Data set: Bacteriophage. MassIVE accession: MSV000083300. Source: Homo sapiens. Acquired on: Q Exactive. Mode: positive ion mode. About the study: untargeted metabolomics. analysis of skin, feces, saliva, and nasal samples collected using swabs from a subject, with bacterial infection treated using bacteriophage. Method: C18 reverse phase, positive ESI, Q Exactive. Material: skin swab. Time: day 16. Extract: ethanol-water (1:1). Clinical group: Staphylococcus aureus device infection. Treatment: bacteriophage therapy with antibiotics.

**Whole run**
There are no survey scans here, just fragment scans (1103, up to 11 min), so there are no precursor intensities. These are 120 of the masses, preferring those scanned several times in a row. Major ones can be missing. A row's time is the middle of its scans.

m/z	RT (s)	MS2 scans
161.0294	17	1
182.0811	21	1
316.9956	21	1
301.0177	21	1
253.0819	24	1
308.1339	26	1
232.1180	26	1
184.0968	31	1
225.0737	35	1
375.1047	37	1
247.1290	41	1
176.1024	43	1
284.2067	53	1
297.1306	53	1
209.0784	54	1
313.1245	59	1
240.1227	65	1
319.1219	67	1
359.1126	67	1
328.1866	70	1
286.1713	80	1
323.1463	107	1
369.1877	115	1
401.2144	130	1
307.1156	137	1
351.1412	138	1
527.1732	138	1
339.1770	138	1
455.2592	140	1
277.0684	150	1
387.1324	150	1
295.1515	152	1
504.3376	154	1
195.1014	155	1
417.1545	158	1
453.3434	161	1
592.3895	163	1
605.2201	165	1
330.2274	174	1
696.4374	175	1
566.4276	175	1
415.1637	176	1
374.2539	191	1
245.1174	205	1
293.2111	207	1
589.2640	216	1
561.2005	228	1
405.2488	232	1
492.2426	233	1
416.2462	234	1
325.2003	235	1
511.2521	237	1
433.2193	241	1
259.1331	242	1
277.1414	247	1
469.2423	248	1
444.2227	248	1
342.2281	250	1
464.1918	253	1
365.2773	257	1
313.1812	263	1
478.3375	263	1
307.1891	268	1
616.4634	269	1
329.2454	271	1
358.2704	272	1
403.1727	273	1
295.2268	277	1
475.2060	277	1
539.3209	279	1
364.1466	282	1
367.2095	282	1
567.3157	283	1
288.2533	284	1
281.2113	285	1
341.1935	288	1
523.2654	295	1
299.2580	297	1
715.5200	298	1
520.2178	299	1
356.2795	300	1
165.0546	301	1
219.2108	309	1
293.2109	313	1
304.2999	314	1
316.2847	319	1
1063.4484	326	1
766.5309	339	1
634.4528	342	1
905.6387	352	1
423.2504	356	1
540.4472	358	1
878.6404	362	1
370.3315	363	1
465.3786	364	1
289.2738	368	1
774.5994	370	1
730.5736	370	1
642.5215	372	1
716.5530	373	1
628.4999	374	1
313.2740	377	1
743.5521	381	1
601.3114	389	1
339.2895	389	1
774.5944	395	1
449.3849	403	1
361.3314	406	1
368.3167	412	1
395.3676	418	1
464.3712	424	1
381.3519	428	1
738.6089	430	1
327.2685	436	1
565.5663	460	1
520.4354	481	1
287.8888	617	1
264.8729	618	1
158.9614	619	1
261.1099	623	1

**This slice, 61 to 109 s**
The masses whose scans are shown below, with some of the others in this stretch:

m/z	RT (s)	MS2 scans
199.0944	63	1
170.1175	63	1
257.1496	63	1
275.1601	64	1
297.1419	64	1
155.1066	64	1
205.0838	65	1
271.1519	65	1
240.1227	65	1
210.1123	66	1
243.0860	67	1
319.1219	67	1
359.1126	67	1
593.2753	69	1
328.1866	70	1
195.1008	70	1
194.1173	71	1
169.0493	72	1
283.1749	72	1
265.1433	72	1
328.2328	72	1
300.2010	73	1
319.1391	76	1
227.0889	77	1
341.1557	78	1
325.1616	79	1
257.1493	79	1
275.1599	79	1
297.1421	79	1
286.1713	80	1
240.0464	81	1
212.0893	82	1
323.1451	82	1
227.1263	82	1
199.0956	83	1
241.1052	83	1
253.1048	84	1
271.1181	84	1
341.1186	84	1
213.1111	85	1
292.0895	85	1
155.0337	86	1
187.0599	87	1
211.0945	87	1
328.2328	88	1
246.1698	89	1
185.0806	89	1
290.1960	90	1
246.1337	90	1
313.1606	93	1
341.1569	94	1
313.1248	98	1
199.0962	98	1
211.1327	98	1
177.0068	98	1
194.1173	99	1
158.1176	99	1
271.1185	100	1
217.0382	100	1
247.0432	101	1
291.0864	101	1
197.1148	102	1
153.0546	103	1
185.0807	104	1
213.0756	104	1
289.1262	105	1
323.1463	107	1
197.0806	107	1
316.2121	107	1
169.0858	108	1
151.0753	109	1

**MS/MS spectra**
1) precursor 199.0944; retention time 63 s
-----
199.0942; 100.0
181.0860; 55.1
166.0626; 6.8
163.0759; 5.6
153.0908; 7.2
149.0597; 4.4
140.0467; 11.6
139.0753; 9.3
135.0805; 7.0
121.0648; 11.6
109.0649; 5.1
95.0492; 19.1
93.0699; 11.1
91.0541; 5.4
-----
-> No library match. No formula scored well. Low-mass fragments fit 91.0541 C7H7+.

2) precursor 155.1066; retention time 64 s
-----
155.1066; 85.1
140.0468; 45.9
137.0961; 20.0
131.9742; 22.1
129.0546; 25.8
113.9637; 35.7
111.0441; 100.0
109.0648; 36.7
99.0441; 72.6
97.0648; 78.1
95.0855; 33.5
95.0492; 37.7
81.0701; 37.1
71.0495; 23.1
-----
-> C9H15O2+; most likely C9H14O2 as [M+H]+. No structure assigned. (p = 0.85).
Annotated peaks: 71.0495 = C4H7O+; 81.0701 = C6H9+; 95.0492 = C6H7O+; 95.0855 = C7H11+; 97.0648 = C6H9O+; 99.0441 = C5H7O2+; 109.0648 = C7H9O+; 111.0441 = C6H7O2+; 137.0961 = C9H13O+; 155.1066 = C9H15O2+ (precursor)

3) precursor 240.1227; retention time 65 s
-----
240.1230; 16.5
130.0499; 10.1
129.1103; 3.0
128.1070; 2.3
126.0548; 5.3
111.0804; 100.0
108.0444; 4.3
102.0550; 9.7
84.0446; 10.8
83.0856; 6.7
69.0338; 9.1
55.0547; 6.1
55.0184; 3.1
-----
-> Best ion formula, uncertain: C12H18NO4+. (p = 0.84).
Structure candidates for C12H19NO5 [M+H-H2O]+, most likely first: 2-[[(E)-hept-2-enoyl]amino]pentanedioic acid, CCCCC=CC(=O)NC(CCC(=O)O)C(=O)O, p=0.27; 2-(3-methylhex-2-enoylamino)pentanedioic acid, CCCC(C)=CC(=O)NC(CCC(=O)O)C(=O)O (in silico), p=0.03; none of these, p=0.70
Annotated peaks: 55.0547 = C4H7+; 69.0338 = C4H5O+; 83.0856 = C6H11+; 84.0446 = C4H6NO+; 102.0550 = C4H8NO2+; 108.0444 = C6H6NO+; 111.0804 = C7H11O+; 126.0548 = C6H8NO2+; 130.0499 = C5H8NO3+; 240.1230 = C12H18NO4+ (precursor)

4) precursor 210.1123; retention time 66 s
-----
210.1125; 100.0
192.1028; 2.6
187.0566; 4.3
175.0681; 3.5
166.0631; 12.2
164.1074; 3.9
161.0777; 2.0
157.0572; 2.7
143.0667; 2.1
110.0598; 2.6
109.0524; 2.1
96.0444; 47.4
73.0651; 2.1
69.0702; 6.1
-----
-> The ion is C11H16NO3+. (p = 0.98).
Annotated peaks: 69.0702 = C5H9+; 73.0651 = C4H9O+; 96.0444 = C5H6NO+; 110.0598 = C6H8NO+; 164.1074 = C10H14NO+; 166.0631 = C9H10O3+•; 192.1028 = C11H14NO2+; 210.1125 = C11H16NO3+ (precursor)

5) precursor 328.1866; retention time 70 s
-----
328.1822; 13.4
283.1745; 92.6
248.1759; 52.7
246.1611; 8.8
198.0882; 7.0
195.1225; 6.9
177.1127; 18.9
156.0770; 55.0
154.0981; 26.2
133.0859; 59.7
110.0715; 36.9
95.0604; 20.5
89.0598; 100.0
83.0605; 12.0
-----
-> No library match. No formula scored well. Low-mass fragments fit 156.0770 C6H10N3O2+, 133.0859 C6H13O3+, 110.0715 C5H8N3+, 95.0604 C5H7N2+, 89.0598 C4H9O2+, 83.0605 C4H7N2+.

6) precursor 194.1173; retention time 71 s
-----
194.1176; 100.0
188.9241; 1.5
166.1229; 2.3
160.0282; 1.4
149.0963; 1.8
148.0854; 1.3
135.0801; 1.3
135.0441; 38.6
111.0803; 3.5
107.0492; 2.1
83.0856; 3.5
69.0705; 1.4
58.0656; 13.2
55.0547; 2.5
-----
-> [M]+ of C11H16NO2; a weak lead is (4-carboxyphenyl)methyl-trimethylazanium, C[N+](C)(C)Cc1ccc(C(=O)O)cc1 or something close to it. (p = 0.52).
Structure candidates for C11H16NO2 [M]+, most likely first: (4-carboxyphenyl)methyl-trimethylazanium, C[N+](C)(C)Cc1ccc(C(=O)O)cc1, p=0.50; (3-carboxyphenyl)methyl-trimethylazanium, C[N+](C)(C)Cc1cccc(C(=O)O)c1, p=0.06; none of these, p=0.44
Annotated peaks: 55.0547 = C4H7+; 58.0656 = C3H8N+; 83.0856 = C6H11+; 107.0492 = C7H7O+; 111.0803 = C7H11O+; 135.0441 = C8H7O2+; 149.0963 = C10H13O+; 166.1229 = C10H16NO+; 194.1176 = C11H16NO2+ (precursor)

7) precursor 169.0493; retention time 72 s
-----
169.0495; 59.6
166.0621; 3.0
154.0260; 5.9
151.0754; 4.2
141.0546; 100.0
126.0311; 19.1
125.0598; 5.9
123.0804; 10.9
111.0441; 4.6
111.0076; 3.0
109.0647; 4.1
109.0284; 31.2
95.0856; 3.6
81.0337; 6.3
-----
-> C8H9O4+; most likely C8H8O4 as [M+H]+. No structure assigned. (p = 0.82).
Annotated peaks: 81.0337 = C5H5O+; 109.0284 = C6H5O2+; 111.0441 = C6H7O2+; 125.0598 = C7H9O2+; 126.0311 = C6H6O3+•; 141.0546 = C7H9O3+; 169.0495 = C8H9O4+ (precursor)

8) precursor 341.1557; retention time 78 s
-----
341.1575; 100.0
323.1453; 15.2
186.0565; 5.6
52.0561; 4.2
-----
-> Best ion formula, uncertain: C12H25N2O9+. (p = 0.64).
Structure candidates for C12H24N2O9 [M+H]+, most likely first: lactosediamine, NC(C=O)C(O)C(OC1OC(CO)C(O)C(O)C1N)C(O)CO, p=0.47; none of these, p=0.53
Annotated peaks: 323.1453 = C12H23N2O8+; 341.1575 = C12H25N2O9+ (precursor)

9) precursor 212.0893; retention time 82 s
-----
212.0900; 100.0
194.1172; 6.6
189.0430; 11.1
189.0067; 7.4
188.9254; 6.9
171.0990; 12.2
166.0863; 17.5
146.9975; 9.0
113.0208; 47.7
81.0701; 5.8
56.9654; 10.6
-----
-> Best ion formula, uncertain: C8H15NNaO4+. This scan alone may not settle the call.

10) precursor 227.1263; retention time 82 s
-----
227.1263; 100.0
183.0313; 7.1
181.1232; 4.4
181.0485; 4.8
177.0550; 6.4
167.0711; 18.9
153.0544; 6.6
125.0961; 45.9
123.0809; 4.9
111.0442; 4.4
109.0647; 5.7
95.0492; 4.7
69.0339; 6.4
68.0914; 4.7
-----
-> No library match. No formula scored well. Low-mass fragments fit 153.0544 C8H9O3+, 125.0961 C8H13O+, 123.0809 C8H11O+, 111.0442 C6H7O2+, 109.0647 C7H9O+, 95.0492 C6H7O+, 69.0339 C4H5O+.

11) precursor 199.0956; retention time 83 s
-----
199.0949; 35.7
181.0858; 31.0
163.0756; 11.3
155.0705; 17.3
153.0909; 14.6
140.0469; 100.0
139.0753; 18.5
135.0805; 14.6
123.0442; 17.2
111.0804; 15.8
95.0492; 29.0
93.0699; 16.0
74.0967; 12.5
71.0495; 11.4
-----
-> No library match. No formula scored well. Neutral losses: H2O to 181.0858, CH2O2 to 153.0909, C2H4O2 to 139.0753, CH2O2 + H2O to 135.0805. Low-mass fragments fit 155.0705 C8H11O3+, 135.0805 C9H11O+, 123.0442 C7H7O2+, 111.0804 C7H11O+, 95.0492 C6H7O+, 93.0699 C7H9+, 71.0495 C4H7O+.

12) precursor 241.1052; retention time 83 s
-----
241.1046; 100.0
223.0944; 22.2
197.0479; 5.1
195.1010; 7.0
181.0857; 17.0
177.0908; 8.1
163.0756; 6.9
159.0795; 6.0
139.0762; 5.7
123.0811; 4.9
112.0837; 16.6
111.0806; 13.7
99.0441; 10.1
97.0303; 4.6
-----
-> C10H18NaO5+; most likely C10H18O5 as [M+Na]+. No structure assigned. This scan alone may not settle the call. (p = 0.72).
Annotated peaks: 99.0441 = C5H7O2+; 111.0806 = C7H11O+; 123.0811 = C8H11O+; 139.0762 = C8H11O2+; 163.0756 = C10H11O2+; 181.0857 = C10H13O3+; 223.0944 = C10H16NaO4+; 241.1046 = C10H18NaO5+ (precursor)

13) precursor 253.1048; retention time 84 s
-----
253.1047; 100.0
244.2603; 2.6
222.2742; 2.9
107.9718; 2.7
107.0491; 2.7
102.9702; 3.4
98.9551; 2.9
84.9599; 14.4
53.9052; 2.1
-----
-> Best ion formula, uncertain: C11H18NaO5+. This scan alone may not settle the call.

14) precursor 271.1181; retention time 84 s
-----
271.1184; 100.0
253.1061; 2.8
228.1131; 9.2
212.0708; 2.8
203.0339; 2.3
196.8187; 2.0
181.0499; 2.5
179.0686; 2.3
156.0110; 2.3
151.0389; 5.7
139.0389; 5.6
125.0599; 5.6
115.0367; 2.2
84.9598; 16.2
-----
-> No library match. No formula scored well. Neutral losses: HNCO to 228.1131, C6H10O4 to 125.0599. Low-mass fragments fit 139.0389 C7H7O3+, 125.0599 C7H9O2+.

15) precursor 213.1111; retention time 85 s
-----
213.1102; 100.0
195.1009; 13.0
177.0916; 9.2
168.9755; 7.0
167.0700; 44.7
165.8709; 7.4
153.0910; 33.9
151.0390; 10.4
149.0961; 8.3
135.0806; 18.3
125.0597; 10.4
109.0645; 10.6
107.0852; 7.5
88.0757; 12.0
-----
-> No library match. No formula scored well. Neutral losses: H2O to 195.1009, C2H6O to 167.0700, C2H4O2 to 153.0910, CH2O2 + H2O to 149.0961. Low-mass fragments fit 149.0961 C10H13O+, 135.0806 C9H11O+, 125.0597 C7H9O2+, 109.0645 C7H9O+, 107.0852 C8H11+, 88.0757 C4H10NO+.

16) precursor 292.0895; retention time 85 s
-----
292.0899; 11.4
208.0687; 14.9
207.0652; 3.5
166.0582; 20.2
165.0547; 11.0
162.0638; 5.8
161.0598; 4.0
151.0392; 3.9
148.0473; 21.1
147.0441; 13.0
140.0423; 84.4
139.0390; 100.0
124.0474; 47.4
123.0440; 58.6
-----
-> The ion is C15H15O6+. What was isolated is the M+1 isotope of that ion.

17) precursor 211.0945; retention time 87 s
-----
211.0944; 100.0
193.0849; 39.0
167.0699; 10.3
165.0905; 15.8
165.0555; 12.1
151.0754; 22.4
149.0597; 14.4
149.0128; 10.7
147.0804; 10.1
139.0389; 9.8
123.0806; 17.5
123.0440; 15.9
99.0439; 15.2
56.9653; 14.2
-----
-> Best ion formula, uncertain: C9H16NaO4+. This scan alone may not settle the call.

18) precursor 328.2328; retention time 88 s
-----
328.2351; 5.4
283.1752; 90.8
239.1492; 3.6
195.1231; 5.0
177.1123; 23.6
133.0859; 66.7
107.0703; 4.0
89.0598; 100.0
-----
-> [M+NH4]+ of C14H30O7; best candidate, uncertain: CCOCCOCCOCCOCCOCCOCCO. (p = 0.63).
Structure candidates for C14H30O7 [M+NH4]+, most likely first: CCOCCOCCOCCOCCOCCOCCO, p=0.63; none of these, p=0.37
Annotated peaks: 89.0598 = C4H9O2+; 133.0859 = C6H13O3+; 177.1123 = C8H17O4+; 195.1231 = C8H19O5+; 283.1752 = C12H27O7+; 328.2351 = C14H34NO7+ (precursor)

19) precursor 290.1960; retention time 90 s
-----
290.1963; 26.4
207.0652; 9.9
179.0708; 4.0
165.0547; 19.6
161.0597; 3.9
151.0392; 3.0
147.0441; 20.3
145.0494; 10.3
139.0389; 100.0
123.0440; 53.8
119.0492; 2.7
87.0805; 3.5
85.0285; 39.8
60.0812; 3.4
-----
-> Best ion formula, uncertain: C14H28NO5+. This spectrum alone may not be enough to confirm it. (p = 0.53).
Annotated peaks: 85.0285 = C4H5O2+; 123.0440 = C7H7O2+; 139.0389 = C7H7O3+; 145.0494 = C6H9O4+; 147.0441 = C9H7O2+; 290.1963 = C14H28NO5+ (precursor)

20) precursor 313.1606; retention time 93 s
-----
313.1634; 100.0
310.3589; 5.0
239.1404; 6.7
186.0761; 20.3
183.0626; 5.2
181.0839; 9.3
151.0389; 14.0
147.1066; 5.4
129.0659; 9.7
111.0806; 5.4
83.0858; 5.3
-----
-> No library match. No formula scored well. Low-mass fragments fit 111.0806 C7H11O+, 83.0858 C6H11+.

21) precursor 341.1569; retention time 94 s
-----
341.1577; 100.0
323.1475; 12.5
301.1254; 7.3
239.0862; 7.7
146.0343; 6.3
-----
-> Best ion formula, uncertain: C15H26NaO7+. (p = 0.59).
Annotated peaks: 301.1254 = C12H22NaO7+; 323.1475 = C15H24NaO6+; 341.1577 = C15H26NaO7+ (precursor)

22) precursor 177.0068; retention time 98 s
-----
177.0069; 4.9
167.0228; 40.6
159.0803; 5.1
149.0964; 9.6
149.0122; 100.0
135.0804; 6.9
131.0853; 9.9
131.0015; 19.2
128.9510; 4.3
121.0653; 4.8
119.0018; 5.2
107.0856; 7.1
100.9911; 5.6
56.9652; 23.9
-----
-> Likely calcium adduct ion: CaC4H9O5+. (p = 0.97)

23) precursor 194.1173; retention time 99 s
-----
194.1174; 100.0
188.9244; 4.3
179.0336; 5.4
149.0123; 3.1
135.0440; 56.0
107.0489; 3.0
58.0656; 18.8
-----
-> C11H16NO2+; most likely C11H16NO2 as [M]+. No structure assigned. (p = 0.87).
Structure candidates for C11H16NO2 [M]+, most likely first: (4-carboxyphenyl)methyl-trimethylazanium, C[N+](C)(C)Cc1ccc(C(=O)O)cc1, p=0.51; (3-carboxyphenyl)methyl-trimethylazanium, C[N+](C)(C)Cc1cccc(C(=O)O)c1, p=0.06; none of these, p=0.43
Annotated peaks: 58.0656 = C3H8N+; 107.0489 = C7H7O+; 135.0440 = C8H7O2+; 194.1174 = C11H16NO2+ (precursor)

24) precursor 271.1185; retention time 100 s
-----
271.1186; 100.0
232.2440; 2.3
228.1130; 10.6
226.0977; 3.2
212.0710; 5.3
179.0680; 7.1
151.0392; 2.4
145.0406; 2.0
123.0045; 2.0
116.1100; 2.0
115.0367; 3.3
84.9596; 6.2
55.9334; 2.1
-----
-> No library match. No formula scored well. Neutral losses: HNCO to 228.1130, CH3NO to 226.0977.

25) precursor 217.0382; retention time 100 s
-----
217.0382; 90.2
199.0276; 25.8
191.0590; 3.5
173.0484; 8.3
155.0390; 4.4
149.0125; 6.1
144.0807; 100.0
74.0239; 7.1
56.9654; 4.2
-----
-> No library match. No formula scored well. Neutral losses: H2O to 199.0276. Low-mass fragments fit 74.0239 C2H4NO2+.

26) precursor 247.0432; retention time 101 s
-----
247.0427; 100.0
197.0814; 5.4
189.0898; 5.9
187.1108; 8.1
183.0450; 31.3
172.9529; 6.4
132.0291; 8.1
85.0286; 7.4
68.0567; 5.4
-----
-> The ion is C8H16NaO3S2+. Another ion of the same compound would help confirm this.

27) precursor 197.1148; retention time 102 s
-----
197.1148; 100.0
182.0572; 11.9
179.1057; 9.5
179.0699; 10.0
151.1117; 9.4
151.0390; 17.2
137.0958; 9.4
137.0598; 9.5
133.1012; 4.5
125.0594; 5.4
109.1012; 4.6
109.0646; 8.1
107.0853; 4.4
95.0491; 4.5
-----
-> Best ion formula, uncertain: C9H18NaO3+. This spectrum alone may not be enough to confirm it.

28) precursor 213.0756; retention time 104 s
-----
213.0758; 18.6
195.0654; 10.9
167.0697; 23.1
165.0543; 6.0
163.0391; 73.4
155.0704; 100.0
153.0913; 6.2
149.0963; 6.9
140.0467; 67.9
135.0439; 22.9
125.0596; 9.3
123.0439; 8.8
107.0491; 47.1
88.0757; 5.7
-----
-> [M+H]+ of C10H12O5, probably Danielone, COc1cc(C(=O)CO)cc(OC)c1O. (p = 0.74). Class: Organooxygen compounds.
Structure candidates for C10H12O5 [M+H]+, most likely first: Danielone, COc1cc(C(=O)CO)cc(OC)c1O, p=0.74; none of these, p=0.26
Annotated peaks: 107.0491 = C7H7O+; 123.0439 = C7H7O2+; 125.0596 = C7H9O2+; 135.0439 = C8H7O2+ methylenedioxybenzyl or methoxybenzoyl; 140.0467 = C7H8O3+•; 155.0704 = C8H11O3+ (*c1cc(OC)c(O)c(OC)c1); 163.0391 = C9H7O3+; 165.0543 = C9H9O3+; 167.0697 = C9H11O3+; 195.0654 = C10H11O4+; 213.0758 = C10H13O5+ (precursor)

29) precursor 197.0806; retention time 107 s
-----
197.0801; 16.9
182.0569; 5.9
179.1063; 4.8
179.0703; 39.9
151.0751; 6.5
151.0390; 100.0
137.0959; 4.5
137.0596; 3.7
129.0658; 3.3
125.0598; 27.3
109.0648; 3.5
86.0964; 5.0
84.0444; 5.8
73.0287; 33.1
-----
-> [M+H]+ of C10H12O4; best candidate, uncertain: beta-Hydroxypropiovanillone, COc1cc(C(=O)CCO)ccc1O. (p = 0.56). Class: Organooxygen compounds.
Structure candidates for C10H12O4 [M+H]+, most likely first: beta-Hydroxypropiovanillone, COc1cc(C(=O)CCO)ccc1O, p=0.56; 3-hydroxy-1-(3-hydroxy-4-methoxyphenyl)propan-1-one, COc1ccc(C(=O)CCO)cc1O, p=0.03; none of these, p=0.41
Annotated peaks: 73.0287 = C3H5O2+; 125.0598 = C7H9O2+; 151.0390 = C8H7O3+; 151.0751 = C9H11O2+; 179.0703 = C10H11O3+; 197.0801 = C10H13O4+ (precursor)

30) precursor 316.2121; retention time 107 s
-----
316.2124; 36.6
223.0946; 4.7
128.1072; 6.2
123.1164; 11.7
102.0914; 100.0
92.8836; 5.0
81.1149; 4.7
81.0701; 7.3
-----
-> C16H30NO5+; most likely C16H29NO5 as [M+H]+. No structure assigned. (p = 0.89). Class: Fatty Acyls.
Structure candidates for C16H29NO5 [M+H]+, most likely first: COC(=O)CCC(=O)OCCN1C(C)(C)CC(O)CC1(C)C, p=0.11; CC1(C)CC(OC(=O)CCCC(=O)O)CC(C)(C)N1CCO (in silico), p=0.03; COC(=O)CCC(=O)OC1CC(C)(C)N(CCO)C(C)(C)C1 (in silico), p=0.03; none of these, p=0.83
Annotated peaks: 81.0701 = C6H9+; 102.0914 = C5H12NO+; 123.1164 = C9H15+; 128.1072 = C7H14NO+; 316.2124 = C16H30NO5+ (precursor)

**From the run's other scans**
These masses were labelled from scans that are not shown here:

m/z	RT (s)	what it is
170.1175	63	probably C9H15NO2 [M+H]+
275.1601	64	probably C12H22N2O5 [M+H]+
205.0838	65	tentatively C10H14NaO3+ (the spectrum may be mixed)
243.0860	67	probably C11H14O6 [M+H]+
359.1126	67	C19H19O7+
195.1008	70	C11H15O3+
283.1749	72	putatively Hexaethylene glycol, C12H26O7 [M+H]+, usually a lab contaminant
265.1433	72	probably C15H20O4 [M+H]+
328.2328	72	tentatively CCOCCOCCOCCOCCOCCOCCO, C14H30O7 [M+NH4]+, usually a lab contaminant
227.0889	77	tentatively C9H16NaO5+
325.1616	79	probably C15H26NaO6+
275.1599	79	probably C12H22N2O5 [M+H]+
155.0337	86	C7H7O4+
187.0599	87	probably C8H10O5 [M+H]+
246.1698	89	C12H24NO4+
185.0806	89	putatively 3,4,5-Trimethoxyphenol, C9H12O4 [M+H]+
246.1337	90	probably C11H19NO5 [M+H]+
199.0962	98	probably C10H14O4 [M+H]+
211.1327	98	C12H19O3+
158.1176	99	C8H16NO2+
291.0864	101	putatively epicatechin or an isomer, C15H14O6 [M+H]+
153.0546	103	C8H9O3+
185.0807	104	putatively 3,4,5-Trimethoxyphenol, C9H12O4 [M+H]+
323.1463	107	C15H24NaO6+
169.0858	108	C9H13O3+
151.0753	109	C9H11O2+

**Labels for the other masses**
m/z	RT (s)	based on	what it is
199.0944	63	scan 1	no label
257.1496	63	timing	probably [M+H-H2O]+ of the molecule that gives 275.1601 (C12H22N2O5)
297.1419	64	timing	probably [M+Na]+ of the molecule that gives 275.1601 (C12H22N2O5)
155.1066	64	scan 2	probably C9H14O2 [M+H]+
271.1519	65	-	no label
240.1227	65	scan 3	tentatively C12H18NO4+
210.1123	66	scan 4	C11H16NO3+
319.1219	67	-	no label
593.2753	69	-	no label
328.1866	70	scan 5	no label
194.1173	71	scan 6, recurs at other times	tentatively (4-carboxyphenyl)methyl-trimethylazanium or an isomer, C11H16NO2 [M]+, usually a lab contaminant (perhaps background, or a peak's tail)
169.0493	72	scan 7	probably C8H8O4 [M+H]+
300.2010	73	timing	probably [M+NH4]+ of the molecule that gives 283.1749 (putatively Hexaethylene glycol), usually a lab contaminant
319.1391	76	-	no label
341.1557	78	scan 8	tentatively C12H25N2O9+
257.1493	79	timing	probably [M+H-H2O]+ of the molecule that gives 275.1599 (C12H22N2O5)
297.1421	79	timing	probably [M+Na]+ of the molecule that gives 275.1599 (C12H22N2O5)
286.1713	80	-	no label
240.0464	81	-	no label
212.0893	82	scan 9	tentatively C8H15NNaO4+
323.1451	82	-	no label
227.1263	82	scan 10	no label
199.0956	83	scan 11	no label
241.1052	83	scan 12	probably C10H18O5 [M+Na]+
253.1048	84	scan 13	tentatively C11H18NaO5+
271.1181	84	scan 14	no label
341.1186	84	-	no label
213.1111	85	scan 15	no label
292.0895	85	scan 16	perhaps an isotope peak of C15H15O6+
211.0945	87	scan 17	tentatively C9H16NaO4+
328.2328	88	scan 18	tentatively CCOCCOCCOCCOCCOCCOCCO, C14H30O7 [M+NH4]+, usually a lab contaminant
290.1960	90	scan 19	tentatively C14H28NO5+
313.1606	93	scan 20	no label
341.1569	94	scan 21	tentatively C15H26NaO7+
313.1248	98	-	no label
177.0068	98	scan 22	probably a calcium adduct ion
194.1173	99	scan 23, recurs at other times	probably C11H16NO2 [M]+ (perhaps background, or a peak's tail)
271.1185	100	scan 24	no label
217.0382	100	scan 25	no label
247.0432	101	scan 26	probably C8H16NaO3S2+
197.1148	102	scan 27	tentatively C9H18NaO3+
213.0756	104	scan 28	likely Danielone, C10H12O5 [M+H]+
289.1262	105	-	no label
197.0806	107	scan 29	tentatively beta-Hydroxypropiovanillone, C10H12O4 [M+H]+
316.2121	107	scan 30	probably C16H29NO5 [M+H]+

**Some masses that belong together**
- At 64 s, 3 masses probably come from one molecule, C12H22N2O5: 275.1601 [M+H]+, 297.1419 [M+Na]+ and 257.1496 [M+H-H2O]+.
- At 72 s, 2 masses probably come from one molecule, putatively Hexaethylene glycol (C12H26O7), usually a lab contaminant: 283.1749 [M+H]+ and 300.2010 [M+NH4]+.
- At 79 s, 3 masses probably come from one molecule, C12H22N2O5: 275.1599 [M+H]+, 297.1421 [M+Na]+ and 257.1493 [M+H-H2O]+.